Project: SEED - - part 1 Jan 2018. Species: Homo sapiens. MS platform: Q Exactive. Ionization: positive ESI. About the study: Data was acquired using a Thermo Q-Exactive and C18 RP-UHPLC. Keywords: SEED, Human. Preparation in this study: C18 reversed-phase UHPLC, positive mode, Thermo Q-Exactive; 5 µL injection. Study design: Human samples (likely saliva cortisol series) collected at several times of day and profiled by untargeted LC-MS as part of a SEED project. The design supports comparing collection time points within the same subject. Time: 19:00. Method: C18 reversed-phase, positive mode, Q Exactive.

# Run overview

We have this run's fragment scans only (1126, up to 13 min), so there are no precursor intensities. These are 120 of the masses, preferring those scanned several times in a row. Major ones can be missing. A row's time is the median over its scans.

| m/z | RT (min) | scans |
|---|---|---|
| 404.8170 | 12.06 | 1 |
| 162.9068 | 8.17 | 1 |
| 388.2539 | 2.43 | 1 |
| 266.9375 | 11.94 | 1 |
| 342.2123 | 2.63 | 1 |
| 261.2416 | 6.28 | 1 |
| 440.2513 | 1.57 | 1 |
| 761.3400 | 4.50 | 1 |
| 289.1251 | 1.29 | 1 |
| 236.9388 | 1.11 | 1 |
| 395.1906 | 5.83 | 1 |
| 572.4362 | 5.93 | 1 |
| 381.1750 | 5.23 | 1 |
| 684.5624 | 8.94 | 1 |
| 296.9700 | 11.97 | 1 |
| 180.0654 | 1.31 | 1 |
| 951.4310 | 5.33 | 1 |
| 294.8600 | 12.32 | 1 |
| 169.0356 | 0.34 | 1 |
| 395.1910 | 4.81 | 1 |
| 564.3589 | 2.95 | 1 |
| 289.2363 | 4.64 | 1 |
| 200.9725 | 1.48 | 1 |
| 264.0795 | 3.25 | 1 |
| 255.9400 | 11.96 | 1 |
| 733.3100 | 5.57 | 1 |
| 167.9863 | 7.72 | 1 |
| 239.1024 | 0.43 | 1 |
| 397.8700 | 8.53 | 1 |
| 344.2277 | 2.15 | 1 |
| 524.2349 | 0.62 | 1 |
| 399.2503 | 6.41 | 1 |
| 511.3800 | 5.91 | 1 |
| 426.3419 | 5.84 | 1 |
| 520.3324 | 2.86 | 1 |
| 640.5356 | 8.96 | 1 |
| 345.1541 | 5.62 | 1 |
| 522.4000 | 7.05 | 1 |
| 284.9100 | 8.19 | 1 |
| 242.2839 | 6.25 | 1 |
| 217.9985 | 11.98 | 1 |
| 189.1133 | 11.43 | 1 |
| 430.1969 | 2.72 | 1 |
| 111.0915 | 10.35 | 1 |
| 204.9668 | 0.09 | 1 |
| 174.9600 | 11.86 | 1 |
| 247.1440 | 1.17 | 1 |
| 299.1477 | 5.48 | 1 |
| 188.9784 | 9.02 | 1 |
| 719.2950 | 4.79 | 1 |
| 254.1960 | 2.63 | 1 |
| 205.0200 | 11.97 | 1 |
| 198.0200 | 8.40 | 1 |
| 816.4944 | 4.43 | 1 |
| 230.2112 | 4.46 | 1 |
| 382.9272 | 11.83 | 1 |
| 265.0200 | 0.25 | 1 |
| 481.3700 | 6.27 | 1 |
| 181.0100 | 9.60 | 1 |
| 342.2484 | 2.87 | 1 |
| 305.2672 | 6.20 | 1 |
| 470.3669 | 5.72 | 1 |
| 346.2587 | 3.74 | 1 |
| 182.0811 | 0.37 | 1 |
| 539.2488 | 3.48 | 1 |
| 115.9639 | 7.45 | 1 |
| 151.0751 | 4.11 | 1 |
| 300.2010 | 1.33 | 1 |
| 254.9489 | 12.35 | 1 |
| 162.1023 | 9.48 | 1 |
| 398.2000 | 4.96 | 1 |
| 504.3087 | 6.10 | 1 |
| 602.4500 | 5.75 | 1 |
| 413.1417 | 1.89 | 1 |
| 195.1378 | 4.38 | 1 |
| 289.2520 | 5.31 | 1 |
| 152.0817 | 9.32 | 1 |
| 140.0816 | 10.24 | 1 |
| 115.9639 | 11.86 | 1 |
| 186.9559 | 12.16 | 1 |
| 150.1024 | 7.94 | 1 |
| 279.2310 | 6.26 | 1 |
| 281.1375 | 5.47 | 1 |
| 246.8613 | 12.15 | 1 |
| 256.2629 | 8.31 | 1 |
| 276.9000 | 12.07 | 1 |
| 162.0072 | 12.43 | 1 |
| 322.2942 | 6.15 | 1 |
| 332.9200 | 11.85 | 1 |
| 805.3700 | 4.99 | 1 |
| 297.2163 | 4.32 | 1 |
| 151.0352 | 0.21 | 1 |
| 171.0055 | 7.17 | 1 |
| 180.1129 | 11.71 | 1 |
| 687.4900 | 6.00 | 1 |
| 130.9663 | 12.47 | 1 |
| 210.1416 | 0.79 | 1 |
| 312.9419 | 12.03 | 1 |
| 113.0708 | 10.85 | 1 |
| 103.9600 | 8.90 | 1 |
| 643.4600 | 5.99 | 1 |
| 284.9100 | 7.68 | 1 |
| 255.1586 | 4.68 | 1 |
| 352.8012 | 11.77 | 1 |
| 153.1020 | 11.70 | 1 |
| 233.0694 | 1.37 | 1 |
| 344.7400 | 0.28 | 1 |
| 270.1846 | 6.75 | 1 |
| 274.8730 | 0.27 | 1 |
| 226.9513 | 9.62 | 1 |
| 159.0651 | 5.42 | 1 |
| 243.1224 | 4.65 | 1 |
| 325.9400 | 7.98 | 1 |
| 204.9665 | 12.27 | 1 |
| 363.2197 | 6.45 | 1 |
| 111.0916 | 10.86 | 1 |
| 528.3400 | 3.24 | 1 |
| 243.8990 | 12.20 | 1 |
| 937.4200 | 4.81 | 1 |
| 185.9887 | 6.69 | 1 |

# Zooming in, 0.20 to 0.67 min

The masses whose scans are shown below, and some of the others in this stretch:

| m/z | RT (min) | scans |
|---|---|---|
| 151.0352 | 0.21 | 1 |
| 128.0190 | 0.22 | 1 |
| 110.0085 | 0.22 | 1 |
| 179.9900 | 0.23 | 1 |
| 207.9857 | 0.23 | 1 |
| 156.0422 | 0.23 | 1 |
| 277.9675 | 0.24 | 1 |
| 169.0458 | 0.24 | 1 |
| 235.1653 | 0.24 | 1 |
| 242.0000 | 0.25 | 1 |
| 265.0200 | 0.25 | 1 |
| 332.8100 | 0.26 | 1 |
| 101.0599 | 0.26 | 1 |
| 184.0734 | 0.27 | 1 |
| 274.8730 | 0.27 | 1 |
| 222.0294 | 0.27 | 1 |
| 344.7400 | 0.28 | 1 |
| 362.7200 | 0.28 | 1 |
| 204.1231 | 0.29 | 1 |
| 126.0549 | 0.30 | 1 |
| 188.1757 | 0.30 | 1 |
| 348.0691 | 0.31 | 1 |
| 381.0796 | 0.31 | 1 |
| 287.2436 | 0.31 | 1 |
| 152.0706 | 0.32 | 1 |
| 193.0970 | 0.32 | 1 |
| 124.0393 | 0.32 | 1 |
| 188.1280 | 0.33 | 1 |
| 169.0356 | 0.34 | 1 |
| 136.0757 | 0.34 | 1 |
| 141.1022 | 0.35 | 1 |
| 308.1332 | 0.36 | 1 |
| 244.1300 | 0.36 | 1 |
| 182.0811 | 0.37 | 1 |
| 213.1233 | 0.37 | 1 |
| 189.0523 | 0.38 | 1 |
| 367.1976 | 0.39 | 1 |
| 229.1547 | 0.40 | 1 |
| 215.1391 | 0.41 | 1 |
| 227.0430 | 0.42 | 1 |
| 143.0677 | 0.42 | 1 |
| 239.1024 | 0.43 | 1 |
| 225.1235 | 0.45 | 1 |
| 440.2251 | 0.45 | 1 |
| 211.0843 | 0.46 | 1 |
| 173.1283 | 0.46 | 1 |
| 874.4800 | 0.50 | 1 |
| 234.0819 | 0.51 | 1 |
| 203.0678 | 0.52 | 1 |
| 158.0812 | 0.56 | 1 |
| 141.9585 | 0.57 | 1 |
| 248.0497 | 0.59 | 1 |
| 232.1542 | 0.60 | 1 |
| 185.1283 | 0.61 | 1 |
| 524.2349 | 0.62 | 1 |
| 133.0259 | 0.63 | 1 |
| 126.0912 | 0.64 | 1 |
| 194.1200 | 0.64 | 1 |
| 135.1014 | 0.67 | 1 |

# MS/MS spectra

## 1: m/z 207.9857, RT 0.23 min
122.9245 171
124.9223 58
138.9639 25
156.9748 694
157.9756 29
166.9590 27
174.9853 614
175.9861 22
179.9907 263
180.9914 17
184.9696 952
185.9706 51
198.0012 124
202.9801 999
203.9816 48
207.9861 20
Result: Reads as inorganic or metal-containing ion.

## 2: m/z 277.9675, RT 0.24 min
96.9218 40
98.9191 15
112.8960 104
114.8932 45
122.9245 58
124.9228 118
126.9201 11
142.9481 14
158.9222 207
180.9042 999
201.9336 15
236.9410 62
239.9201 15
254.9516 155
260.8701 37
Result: Reads as inorganic or metal-containing ion.

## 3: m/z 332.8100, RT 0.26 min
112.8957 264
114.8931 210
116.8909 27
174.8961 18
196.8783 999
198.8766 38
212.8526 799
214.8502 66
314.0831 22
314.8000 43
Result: Reads as inorganic or metal-containing ion.

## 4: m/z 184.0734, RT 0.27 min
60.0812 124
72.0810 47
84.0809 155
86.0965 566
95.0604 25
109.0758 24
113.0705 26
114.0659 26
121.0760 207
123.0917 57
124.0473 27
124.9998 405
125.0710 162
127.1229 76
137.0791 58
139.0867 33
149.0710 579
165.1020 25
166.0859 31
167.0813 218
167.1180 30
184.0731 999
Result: Ion formula C5H15NO4P+; adduct and structure open.

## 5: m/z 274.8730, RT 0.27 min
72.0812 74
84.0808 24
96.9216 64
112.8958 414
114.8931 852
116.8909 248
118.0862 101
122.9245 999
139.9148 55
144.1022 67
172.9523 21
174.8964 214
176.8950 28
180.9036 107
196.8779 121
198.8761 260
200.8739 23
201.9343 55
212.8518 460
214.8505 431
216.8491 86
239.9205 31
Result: Reads as inorganic or metal-containing ion.

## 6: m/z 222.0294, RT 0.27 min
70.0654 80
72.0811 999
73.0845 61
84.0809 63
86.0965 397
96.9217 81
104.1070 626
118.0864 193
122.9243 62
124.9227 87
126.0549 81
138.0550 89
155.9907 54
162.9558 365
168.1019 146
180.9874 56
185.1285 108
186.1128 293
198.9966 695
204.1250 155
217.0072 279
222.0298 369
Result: Best ion formula, uncertain: C5H14KNO4P+. Another ion of the same compound would help confirm this.
Peak assignments:
- 222.0298 C5H14KNO4P+ precursor
- 162.9558 C2H5KO4P+ (loss of C3H9N)
- 104.1070 C5H14NO+ (loss of KO3P)
- 86.0965 C5H12N+ (loss of H2KO4P)
- 84.0809 C5H10N+
- 72.0811 C4H10N+ (loss of CH4KO4P)
- 70.0654 C4H8N+

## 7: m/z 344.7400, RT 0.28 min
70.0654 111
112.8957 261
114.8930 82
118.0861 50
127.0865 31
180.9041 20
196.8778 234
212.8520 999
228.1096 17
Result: Reads as inorganic or metal-containing ion.

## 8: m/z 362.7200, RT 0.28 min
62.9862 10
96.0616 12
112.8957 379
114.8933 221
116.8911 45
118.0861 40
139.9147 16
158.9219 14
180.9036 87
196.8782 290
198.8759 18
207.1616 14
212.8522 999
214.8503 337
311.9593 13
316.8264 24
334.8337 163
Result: Reads as inorganic or metal-containing ion.

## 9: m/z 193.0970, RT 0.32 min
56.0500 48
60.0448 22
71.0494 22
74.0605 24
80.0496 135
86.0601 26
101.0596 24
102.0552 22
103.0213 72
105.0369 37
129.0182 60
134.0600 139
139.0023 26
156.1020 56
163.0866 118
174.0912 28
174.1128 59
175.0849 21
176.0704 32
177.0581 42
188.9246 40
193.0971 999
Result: [M+H]+ of C10H12N2O2; best candidate, uncertain: 3-Hydroxycotinine, CN1C(=O)C(O)CC1c1cccnc1.
Chance of each structure for C10H12N2O2 [M+H]+:
- 3-Hydroxycotinine, CN1C(=O)C(O)CC1c1cccnc1, p=0.56
- n'-hydroxymethylnorcotinine, O=C1CCC(c2cccnc2)N1CO, p=0.07
- Oxoamide, CNC(=O)CCC(=O)c1cccnc1, p=0.05
- nicopholine, O=C(c1cccnc1)N1CCOCC1, p=0.05
- something else, p=0.27
Peak assignments:
- 193.0971 C10H13N2O2+ precursor
- 176.0704 C10H10NO2+ (loss of NH3)
- 163.0866 C9H11N2O+ (loss of CH2O)
- 134.0600 C8H8NO+ (loss of C2H5NO)
- 102.0552 C4H8NO2+ (loss of C6H5N)
- 101.0596 C5H9O2+ (loss of C5H4N2)
- 86.0601 C4H8NO+ (loss of C6H5NO)
- 80.0496 C5H6N+ (loss of C5H7NO2)
- 74.0605 C3H8NO+ (loss of C7H5NO)
- 71.0494 C4H7O+ (loss of C6H6N2O)
- 60.0448 C2H6NO+ (loss of C8H7NO)
- 56.0500 C3H6N+ (loss of C7H7NO2)

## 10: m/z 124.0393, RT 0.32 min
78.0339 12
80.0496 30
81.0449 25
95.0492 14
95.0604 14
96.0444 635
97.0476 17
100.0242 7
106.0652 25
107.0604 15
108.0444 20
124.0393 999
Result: C6H6NO2+; most likely C6H5NO2 as [M+H]+. No structure assigned.
Chance of each structure for C6H5NO2 [M+H]+:
- 5-iminocyclohex-3-ene-1,2-dione, N=C1C=CC(=O)C(=O)C1, p=0.06
- 6-iminocyclohex-3-ene-1,2-dione, N=C1CC=CC(=O)C1=O, p=0.06
- something else, p=0.88
Peak assignments:
- 124.0393 C6H6NO2+ precursor
- 96.0444 C5H6NO+ (loss of CO)
- 80.0496 C5H6N+ (loss of CO2)

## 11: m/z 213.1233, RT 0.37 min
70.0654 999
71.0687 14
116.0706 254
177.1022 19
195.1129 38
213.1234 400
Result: Ion formula C10H17N2O3+; adduct and structure open. Class: Carboxylic acids and derivatives.
Peak assignments:
- 213.1234 C10H17N2O3+ precursor
- 116.0706 C5H10NO2+ (loss of C5H7NO)
- 70.0654 C4H8N+ (loss of C6H9NO3)

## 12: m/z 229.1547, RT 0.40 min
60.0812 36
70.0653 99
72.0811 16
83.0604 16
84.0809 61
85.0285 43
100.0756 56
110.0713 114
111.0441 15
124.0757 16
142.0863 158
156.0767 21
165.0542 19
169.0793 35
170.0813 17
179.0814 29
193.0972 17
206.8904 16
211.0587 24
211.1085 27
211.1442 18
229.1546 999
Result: C11H21N2O3+; most likely C11H20N2O3 as [M+H]+. No structure assigned.
Peak assignments:
- 229.1546 C11H21N2O3+ precursor
- 211.1442 C11H19N2O2+ (loss of H2O)
- 142.0863 C7H12NO2+ (loss of C4H9NO)
- 124.0757 C7H10NO+ (loss of C4H11NO2)
- 111.0441 C6H7O2+ (loss of C5H14N2O)
- 100.0756 C5H10NO+ (loss of C6H11NO2)
- 85.0285 C4H5O2+ (loss of C7H16N2O)
- 84.0809 C5H10N+ (loss of C6H11NO3)
- 83.0604 C4H7N2+ (loss of C7H14O3)
- 72.0811 C4H10N+ (loss of C7H11NO3)
- 70.0653 C4H8N+ (loss of C7H13NO3)
- 60.0812 C3H10N+ (loss of C8H11NO3)

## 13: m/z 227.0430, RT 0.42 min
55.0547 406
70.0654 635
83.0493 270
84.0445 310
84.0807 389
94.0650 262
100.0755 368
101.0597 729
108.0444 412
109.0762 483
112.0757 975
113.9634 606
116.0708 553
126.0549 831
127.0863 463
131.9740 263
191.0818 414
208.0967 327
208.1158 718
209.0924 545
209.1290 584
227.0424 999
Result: By mass alone: 116.0708 C5H10NO2+, 108.0444 C6H6NO+, 84.0445 C4H6NO+, 70.0654 C4H8N+. Possible markers: 84.0445 (glutamate or glutamine fragment), 70.0654 (proline immonium).

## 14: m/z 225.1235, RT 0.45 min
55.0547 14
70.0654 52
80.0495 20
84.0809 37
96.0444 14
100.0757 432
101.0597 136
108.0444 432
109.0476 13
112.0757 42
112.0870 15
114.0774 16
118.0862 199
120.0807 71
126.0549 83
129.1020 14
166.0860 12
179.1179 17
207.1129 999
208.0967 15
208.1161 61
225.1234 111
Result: C11H17N2O3+; most likely C11H16N2O3 as [M+H]+. No structure assigned.
Peak assignments:
- 225.1234 C11H17N2O3+ precursor
- 207.1129 C11H15N2O2+ (loss of H2O)
- 126.0549 C6H8NO2+ (loss of C5H9NO)
- 120.0807 C8H10N+ (loss of C3H7NO3)
- 118.0862 C5H12NO2+ (loss of C6H5NO)
- 112.0757 C6H10NO+ (loss of C5H7NO2)
- 108.0444 C6H6NO+ (loss of C5H11NO2)
- 101.0597 C5H9O2+ (loss of C6H8N2O)
- 100.0757 C5H10NO+ (loss of C6H7NO2)
- 70.0654 C4H8N+ (loss of C7H9NO3)

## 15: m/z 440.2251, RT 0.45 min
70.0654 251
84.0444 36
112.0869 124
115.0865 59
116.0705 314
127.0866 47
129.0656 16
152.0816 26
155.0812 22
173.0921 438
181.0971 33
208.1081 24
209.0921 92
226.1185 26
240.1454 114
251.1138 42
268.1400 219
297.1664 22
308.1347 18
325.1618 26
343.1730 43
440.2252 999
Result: C18H30N7O6+; most likely C18H29N7O6 as [M+H]+. No structure assigned. Class: Polypeptides.
Chance of each structure for C18H29N7O6 [M+H]+:
- N=C(N)NCCCC(NC(=O)C1CCC(=O)N1)C(=O)NCC(=O)N1CCCC1C(=O)O (in silico), p=0.21
- something else, p=0.79
Peak assignments:
- 440.2252 C18H30N7O6+ precursor
- 343.1730 C13H23N6O5+ (loss of C5H7NO)
- 325.1618 C13H21N6O4+ (loss of C5H9NO2)
- 308.1347 C13H18N5O4+ (loss of C5H12N2O2)
- 297.1664 C12H21N6O3+ (loss of C6H9NO3)
- 268.1400 C11H18N5O3+ (loss of C7H12N2O3)
- 251.1138 C11H15N4O3+ (loss of C7H15N3O3)
- 240.1454 C10H18N5O2+
- 226.1185 C10H16N3O3+
- 209.0921 C10H13N2O3+
- 208.1081 C10H14N3O2+
- 181.0971 C9H13N2O2+
- 173.0921 C7H13N2O3+
- 155.0812 C7H11N2O2+
- 152.0816 C7H10N3O+
- 127.0866 C6H11N2O+
- 116.0705 C5H10NO2+
- 115.0865 C5H11N2O+
- 112.0869 C5H10N3+
- 84.0444 C4H6NO+
- 70.0654 C4H8N+

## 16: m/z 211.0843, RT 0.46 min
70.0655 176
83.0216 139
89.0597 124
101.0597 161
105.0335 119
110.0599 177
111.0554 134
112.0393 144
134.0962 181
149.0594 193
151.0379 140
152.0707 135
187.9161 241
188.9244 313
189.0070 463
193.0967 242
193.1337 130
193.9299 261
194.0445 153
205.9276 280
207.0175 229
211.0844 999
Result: Best ion formula, uncertain: C8H16KN2O2+. Another ion of the same compound would help confirm this.

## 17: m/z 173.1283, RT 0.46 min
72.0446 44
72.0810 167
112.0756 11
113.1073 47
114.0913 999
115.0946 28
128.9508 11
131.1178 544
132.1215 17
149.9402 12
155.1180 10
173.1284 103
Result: [M+H]+, C8H16N2O2, CC(=O)NCCCCNC(C)=O, N-(4-acetamidobutyl)acetamide [level 2]. Belongs to Organic acids and derivatives / Carboxylic acids and derivatives.
Peak assignments:
- 173.1284 C8H17N2O2+ precursor
- 155.1180 C8H15N2O+ (loss of H2O)
- 131.1178 C6H15N2O+ (loss of C2H2O)
- 114.0913 C6H12NO+ (piece *CCCCNC(C)=O)
- 113.1073 C6H13N2+ (loss of C2H4O2)
- 72.0810 C4H10N+ (loss of C4H7NO2)
- 72.0446 C3H6NO+ (loss of C5H11NO)

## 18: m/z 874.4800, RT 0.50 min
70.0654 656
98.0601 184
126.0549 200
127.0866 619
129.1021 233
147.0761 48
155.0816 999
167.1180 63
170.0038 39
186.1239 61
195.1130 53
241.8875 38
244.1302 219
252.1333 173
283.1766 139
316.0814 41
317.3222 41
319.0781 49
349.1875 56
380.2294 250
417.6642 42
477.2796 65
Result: C40H64N11O11+; most likely C40H63N11O11 as [M+H]+. No structure assigned. Class: Polypeptides.
Chance of each structure for C40H63N11O11 [M+H]+:
- NCCCCC(NC(=O)CNC(=O)C1CCCN1C(=O)C1CCCN1C(=O)C1CCCN1C(=O)C1CCCN1C(=O)CN)C(=O)N1CCCC1C(=O)NC(CCC(N)=O)C(=O)O (in silico), p=0.14
- something else, p=0.86
Peak assignments:
- 283.1766 C13H23N4O3+
- 252.1333 C12H18N3O3+
- 195.1130 C10H15N2O2+
- 186.1239 C8H16N3O2+
- 167.1180 C9H15N2O+
- 155.0816 C7H11N2O2+
- 147.0761 C5H11N2O3+
- 129.1021 C6H13N2O+
- 127.0866 C6H11N2O+
- 126.0549 C6H8NO2+
- 98.0601 C5H8NO+
- 70.0654 C4H8N+

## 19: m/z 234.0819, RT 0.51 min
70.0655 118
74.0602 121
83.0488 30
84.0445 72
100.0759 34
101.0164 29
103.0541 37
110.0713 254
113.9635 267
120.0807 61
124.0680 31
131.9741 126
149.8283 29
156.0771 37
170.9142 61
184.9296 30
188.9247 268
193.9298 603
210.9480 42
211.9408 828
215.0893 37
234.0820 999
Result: Not annotated.

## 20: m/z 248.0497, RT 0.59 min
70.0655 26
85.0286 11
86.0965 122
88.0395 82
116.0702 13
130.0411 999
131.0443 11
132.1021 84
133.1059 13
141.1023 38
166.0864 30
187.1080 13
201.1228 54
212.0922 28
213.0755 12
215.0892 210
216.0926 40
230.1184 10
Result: [M+H]+ of C8H10FN3O3S; best candidate, uncertain: Emtricitabine, Nc1nc(=O)n(C2CSC(CO)O2)cc1F. Class: Nucleoside and nucleotide analogues.
Chance of each structure for C8H10FN3O3S [M+H]+:
- Emtricitabine, Nc1nc(=O)n(C2CSC(CO)O2)cc1F, p=0.67
- Nc1nc(=O)n(C2COC(CO)S2)cc1F, p=0.04
- something else, p=0.29
Peak assignments:
- 130.0411 C4H5FN3O+ (loss of C4H6O2S)
- 88.0395 C3H6NO2+ (loss of C5H5FN2OS)

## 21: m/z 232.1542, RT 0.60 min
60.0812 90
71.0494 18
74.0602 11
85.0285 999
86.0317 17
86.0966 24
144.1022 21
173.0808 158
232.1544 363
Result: CAR 4:0, C11H22NO4, [M]+ (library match). Class: acylcarnitine.
Peak assignments:
- 232.1544 C11H22NO4+ precursor
- 173.0808 C8H13O4+ (loss of C3H9N)
- 144.1022 C7H14NO2+ (loss of C4H8O2)
- 85.0285 C4H5O2+ (loss of C7H17NO2)
- 71.0494 C4H7O+ (loss of C7H15NO3)
- 60.0812 C3H10N+ (loss of C8H12O4)

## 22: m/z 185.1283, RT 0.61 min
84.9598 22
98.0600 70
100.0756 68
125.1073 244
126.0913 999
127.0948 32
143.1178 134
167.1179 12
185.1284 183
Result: Ion formula C9H17N2O2+; adduct and structure open.
Peak assignments:
- 185.1284 C9H17N2O2+ precursor
- 143.1178 C7H15N2O+ (loss of C2H2O)
- 126.0913 C7H12NO+ (loss of C2H5NO)
- 125.1073 C7H13N2+ (loss of C2H4O2)
- 100.0756 C5H10NO+ (loss of C4H7NO)
- 98.0600 C5H8NO+ (loss of C4H9NO)

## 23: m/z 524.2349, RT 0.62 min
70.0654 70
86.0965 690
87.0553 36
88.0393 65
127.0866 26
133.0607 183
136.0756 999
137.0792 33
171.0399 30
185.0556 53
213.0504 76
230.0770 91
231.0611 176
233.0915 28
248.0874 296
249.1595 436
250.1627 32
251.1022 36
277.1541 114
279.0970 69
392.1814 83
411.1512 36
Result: C23H34N5O9+; most likely C23H33N5O9 as [M+H]+. No structure assigned. Class: Polypeptides.
Peak assignments:
- 392.1814 C19H26N3O6+ (loss of C4H8N2O3)
- 279.0970 C13H15N2O5+
- 277.1541 C15H21N2O3+
- 249.1595 C14H21N2O2+
- 248.0874 C8H14N3O6+
- 231.0611 C8H11N2O6+
- 230.0770 C8H12N3O5+
- 213.0504 C8H9N2O5+
- 185.0556 C7H9N2O4+
- 136.0756 C8H10NO+
- 133.0607 C4H9N2O3+
- 88.0393 C3H6NO2+
- 86.0965 C5H12N+
- 70.0654 C4H8N+

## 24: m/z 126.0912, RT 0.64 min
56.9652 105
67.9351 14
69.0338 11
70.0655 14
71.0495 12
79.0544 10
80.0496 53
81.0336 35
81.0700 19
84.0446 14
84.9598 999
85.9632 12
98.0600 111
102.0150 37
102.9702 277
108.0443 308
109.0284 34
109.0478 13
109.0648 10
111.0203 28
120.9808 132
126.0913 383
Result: Best ion formula, uncertain: C7H12NO+. May be an in-source fragment. Some main peaks are unassigned, so the spectrum may be mixed.

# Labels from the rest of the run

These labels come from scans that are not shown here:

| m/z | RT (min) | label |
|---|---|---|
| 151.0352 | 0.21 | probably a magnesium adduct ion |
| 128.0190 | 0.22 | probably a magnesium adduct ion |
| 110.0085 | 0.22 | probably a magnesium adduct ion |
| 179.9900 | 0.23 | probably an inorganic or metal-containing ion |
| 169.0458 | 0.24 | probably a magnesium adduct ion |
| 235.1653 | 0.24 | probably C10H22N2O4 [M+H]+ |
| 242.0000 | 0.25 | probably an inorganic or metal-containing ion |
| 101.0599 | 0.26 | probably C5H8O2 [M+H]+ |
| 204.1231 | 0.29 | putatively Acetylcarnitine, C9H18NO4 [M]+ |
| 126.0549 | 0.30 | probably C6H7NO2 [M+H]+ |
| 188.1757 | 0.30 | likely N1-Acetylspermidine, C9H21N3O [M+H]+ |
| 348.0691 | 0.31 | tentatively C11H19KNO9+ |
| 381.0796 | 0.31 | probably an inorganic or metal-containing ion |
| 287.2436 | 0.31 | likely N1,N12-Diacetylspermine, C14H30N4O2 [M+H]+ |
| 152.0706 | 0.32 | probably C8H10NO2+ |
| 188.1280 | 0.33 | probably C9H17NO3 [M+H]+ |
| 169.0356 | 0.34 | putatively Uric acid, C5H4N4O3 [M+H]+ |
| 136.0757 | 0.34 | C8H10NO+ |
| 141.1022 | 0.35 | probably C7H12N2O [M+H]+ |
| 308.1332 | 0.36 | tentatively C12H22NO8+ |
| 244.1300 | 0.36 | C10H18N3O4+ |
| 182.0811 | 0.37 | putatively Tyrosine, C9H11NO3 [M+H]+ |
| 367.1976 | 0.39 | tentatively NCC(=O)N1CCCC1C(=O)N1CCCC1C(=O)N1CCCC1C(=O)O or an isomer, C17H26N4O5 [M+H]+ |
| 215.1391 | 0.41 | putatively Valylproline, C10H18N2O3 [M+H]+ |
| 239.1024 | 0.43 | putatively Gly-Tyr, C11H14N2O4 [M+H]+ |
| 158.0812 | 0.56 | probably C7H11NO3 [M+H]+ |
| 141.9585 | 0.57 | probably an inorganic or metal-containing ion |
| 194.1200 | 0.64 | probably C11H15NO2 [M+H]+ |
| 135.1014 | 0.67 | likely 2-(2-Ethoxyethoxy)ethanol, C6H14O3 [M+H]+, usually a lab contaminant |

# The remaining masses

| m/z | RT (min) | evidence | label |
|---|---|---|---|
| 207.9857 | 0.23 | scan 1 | probably an inorganic or metal-containing ion |
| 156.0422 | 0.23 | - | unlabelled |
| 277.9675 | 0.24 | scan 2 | probably an inorganic or metal-containing ion |
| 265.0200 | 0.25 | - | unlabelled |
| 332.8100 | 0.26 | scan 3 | probably an inorganic or metal-containing ion |
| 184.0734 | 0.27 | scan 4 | probably C5H15NO4P+ |
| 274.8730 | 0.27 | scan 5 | probably an inorganic or metal-containing ion |
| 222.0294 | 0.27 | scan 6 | tentatively C5H14KNO4P+ |
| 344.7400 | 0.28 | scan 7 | probably an inorganic or metal-containing ion |
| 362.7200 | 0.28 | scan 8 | probably an inorganic or metal-containing ion |
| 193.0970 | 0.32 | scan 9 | tentatively 3-Hydroxycotinine, C10H12N2O2 [M+H]+ |
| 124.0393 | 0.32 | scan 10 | probably C6H5NO2 [M+H]+ |
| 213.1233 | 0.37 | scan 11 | C10H17N2O3+ |
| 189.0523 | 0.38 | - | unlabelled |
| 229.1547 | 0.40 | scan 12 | probably C11H20N2O3 [M+H]+ |
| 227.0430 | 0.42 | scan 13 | unlabelled |
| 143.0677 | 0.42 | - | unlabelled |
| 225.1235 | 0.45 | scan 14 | probably C11H16N2O3 [M+H]+ |
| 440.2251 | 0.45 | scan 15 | probably C18H29N7O6 [M+H]+ |
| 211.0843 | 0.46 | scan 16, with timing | probably [M+K]+ of the molecule that gives 173.1283 (putatively N-(4-acetamidobutyl)acetamide) |
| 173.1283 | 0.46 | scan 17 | putatively N-(4-acetamidobutyl)acetamide, C8H16N2O2 [M+H]+ |
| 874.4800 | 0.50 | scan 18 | probably C40H63N11O11 [M+H]+ |
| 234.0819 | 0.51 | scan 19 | unlabelled |
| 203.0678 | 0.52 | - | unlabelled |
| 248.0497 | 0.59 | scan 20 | tentatively Emtricitabine, C8H10FN3O3S [M+H]+ |
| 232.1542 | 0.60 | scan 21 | putatively CAR 4:0, C11H22NO4 [M]+ |
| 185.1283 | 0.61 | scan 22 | C9H17N2O2+ |
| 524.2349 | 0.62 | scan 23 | probably C23H33N5O9 [M+H]+ |
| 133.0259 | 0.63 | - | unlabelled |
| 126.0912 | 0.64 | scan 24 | tentatively C7H12NO+ (the spectrum may be mixed) |

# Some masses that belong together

- At 0.46 min, 2 masses probably come from one molecule, putatively N-(4-acetamidobutyl)acetamide (C8H16N2O2): 173.1283 [M+H]+ and 211.0843 [M+K]+.